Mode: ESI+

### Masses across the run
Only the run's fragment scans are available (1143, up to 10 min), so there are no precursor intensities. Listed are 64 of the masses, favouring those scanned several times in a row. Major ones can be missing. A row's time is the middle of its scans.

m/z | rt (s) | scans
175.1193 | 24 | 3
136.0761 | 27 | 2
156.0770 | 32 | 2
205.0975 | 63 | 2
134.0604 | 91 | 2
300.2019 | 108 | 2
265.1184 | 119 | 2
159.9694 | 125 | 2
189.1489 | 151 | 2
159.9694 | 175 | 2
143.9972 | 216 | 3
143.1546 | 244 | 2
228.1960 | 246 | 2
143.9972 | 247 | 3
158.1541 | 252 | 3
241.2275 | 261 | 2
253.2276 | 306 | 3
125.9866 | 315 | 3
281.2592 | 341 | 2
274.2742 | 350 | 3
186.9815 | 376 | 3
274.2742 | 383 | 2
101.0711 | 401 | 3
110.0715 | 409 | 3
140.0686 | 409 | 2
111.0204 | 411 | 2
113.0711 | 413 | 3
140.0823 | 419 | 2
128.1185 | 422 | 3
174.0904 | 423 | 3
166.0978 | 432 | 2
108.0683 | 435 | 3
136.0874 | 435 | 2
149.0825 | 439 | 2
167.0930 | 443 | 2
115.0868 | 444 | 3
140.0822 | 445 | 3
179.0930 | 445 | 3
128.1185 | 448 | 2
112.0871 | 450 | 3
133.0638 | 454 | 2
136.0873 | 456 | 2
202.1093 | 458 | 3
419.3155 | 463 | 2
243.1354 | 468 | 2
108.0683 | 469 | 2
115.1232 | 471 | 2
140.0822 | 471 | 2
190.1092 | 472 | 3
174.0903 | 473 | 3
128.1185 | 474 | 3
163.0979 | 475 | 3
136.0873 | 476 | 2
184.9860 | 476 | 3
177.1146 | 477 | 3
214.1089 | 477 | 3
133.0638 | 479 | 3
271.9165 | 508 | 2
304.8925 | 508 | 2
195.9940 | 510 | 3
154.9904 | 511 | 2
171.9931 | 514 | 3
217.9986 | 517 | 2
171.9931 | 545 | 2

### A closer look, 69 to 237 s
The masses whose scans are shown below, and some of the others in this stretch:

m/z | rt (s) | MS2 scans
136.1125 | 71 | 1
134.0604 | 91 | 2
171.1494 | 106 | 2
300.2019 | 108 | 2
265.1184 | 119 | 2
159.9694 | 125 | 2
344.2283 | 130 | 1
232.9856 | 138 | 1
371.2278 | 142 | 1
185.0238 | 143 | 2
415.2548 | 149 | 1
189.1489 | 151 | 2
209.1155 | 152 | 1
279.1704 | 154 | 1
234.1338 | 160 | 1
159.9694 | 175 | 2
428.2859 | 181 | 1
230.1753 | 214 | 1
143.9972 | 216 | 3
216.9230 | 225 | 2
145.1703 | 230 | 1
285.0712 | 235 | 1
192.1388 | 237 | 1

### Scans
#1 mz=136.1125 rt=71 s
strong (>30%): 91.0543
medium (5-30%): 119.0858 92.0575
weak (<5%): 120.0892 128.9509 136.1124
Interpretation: Ion formula probably C9H14N+. This ion alone may not settle the call. (p = 0.90).
Peak assignments:
  91.0543 C7H7+
  119.0858 C9H11+
  136.1124 precursor

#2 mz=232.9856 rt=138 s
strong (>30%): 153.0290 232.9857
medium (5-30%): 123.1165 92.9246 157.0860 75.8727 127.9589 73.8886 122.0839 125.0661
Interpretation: Neutral losses: SO3 to 153.0290.

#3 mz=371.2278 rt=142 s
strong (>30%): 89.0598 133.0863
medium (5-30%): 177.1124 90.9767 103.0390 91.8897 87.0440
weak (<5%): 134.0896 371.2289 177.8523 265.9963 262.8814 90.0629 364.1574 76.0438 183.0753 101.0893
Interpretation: [M+H]+ of C16H34O9, probably Octaethylene glycol, OCCOCCOCCOCCOCCOCCOCCOCCO. (p = 0.75). Likely class: Organooxygen compounds. A better scan would help confirm this.
Candidates for C16H34O9 [M+H]+, with the chance of each:
  Octaethylene glycol, OCCOCCOCCOCCOCCOCCOCCOCCO 0.75
  something else 0.25
Peak assignments:
  87.0440 C4H7O2+
  89.0598 C4H9O2+ (piece *CCOCCO)
  103.0390 C4H7O3+
  133.0863 C6H13O3+ (piece *CCOCCOCCO)
  177.1124 C8H17O4+ (piece *CCOCCOCCOCCO)
  371.2289 precursor

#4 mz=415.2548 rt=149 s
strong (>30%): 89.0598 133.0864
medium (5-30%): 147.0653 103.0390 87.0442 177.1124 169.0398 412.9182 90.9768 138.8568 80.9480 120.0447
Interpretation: [M+H]+ of C18H38O10, probably Nonaethylene glycol, OCCOCCOCCOCCOCCOCCOCCOCCOCCO. (p = 0.79).
Candidates for C18H38O10 [M+H]+, with the chance of each:
  Nonaethylene glycol, OCCOCCOCCOCCOCCOCCOCCOCCOCCO 0.79
  something else 0.21
Peak assignments:
  87.0442 C4H7O2+
  89.0598 C4H9O2+ (piece *CCOCCO)
  103.0390 C4H7O3+
  133.0864 C6H13O3+ (piece *CCOCCOCCO)
  147.0653 C6H11O4+
  177.1124 C8H17O4+ (piece *CCOCCOCCOCCO)

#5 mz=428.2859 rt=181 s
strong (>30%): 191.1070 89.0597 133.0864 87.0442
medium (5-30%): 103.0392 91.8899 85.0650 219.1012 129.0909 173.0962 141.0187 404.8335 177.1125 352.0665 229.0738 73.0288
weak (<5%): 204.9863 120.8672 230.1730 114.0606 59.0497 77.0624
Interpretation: Tentatively C=CCOCCOCCOCCOCCOCCOCCOCCOCCO (C19H38O9, [M+NH4]+). A better scan would help confirm this. (p = 0.56).
Candidates for C19H38O9 [M+NH4]+, with the chance of each:
  C=CCOCCOCCOCCOCCOCCOCCOCCOCCO 0.56
  C=C(C)OCCOCCOCCOCCOCCOCCOCCOCCO 0.04
  something else 0.40
Peak assignments:
  59.0497 C3H7O+
  73.0288 C3H5O2+
  85.0650 C5H9O+
  87.0442 C4H7O2+
  89.0597 C4H9O2+
  103.0392 C4H7O3+
  129.0909 C7H13O2+
  133.0864 C6H13O3+
  141.0187 C6H5O4+
  173.0962 C12H13O+
  177.1125 C8H17O4+
  191.1070 C12H15O2+
  219.1012 C13H15O3+

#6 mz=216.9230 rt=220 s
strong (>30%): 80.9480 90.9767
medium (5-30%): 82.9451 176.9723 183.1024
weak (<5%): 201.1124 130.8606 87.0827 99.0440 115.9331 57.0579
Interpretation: Likely salt cluster ion: C2O2ClF3Na3+. (p = 0.97)

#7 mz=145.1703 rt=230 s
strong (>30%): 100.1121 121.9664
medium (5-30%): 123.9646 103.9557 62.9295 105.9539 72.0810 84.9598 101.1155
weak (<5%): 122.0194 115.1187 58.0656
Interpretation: Ion C8H21N2+, likely [M+H]+ of C8H20N2; structure open. Much of the strong signal is not assigned to this ion.

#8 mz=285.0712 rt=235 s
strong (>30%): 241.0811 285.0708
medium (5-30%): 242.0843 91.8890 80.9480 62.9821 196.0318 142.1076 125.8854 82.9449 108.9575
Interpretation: Neutral losses: CO2 to 241.0811. Ranked ion formulas (unconfirmed): C14H18ClO2S+ 0.12.

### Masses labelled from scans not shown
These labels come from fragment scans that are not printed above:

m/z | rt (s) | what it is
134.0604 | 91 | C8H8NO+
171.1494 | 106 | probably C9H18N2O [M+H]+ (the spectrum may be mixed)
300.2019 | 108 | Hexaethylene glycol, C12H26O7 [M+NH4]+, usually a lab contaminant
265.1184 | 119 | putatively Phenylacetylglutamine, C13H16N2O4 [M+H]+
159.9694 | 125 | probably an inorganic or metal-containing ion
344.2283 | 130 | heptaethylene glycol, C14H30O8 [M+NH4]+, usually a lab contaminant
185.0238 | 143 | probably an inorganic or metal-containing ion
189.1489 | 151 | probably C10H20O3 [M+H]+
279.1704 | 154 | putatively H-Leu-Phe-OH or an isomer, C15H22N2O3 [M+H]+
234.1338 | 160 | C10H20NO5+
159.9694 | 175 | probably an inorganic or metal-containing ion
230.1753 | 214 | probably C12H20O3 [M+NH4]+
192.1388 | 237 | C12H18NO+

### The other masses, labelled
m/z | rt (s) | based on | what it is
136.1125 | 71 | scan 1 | tentatively C9H14N+
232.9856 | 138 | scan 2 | unlabelled
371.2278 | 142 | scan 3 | likely Octaethylene glycol, C16H34O9 [M+H]+, usually a lab contaminant
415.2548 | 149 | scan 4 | likely Nonaethylene glycol, C18H38O10 [M+H]+, usually a lab contaminant
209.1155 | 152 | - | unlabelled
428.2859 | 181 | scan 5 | tentatively C=CCOCCOCCOCCOCCOCCOCCOCCOCCO, C19H38O9 [M+NH4]+, usually a lab contaminant
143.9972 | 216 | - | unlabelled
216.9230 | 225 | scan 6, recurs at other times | probably a salt cluster ion (perhaps background, or a peak's tail)
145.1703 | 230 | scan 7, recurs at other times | probably C8H20N2 [M+H]+ (the spectrum may be mixed) (perhaps background, or a peak's tail)
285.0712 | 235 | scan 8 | unlabelled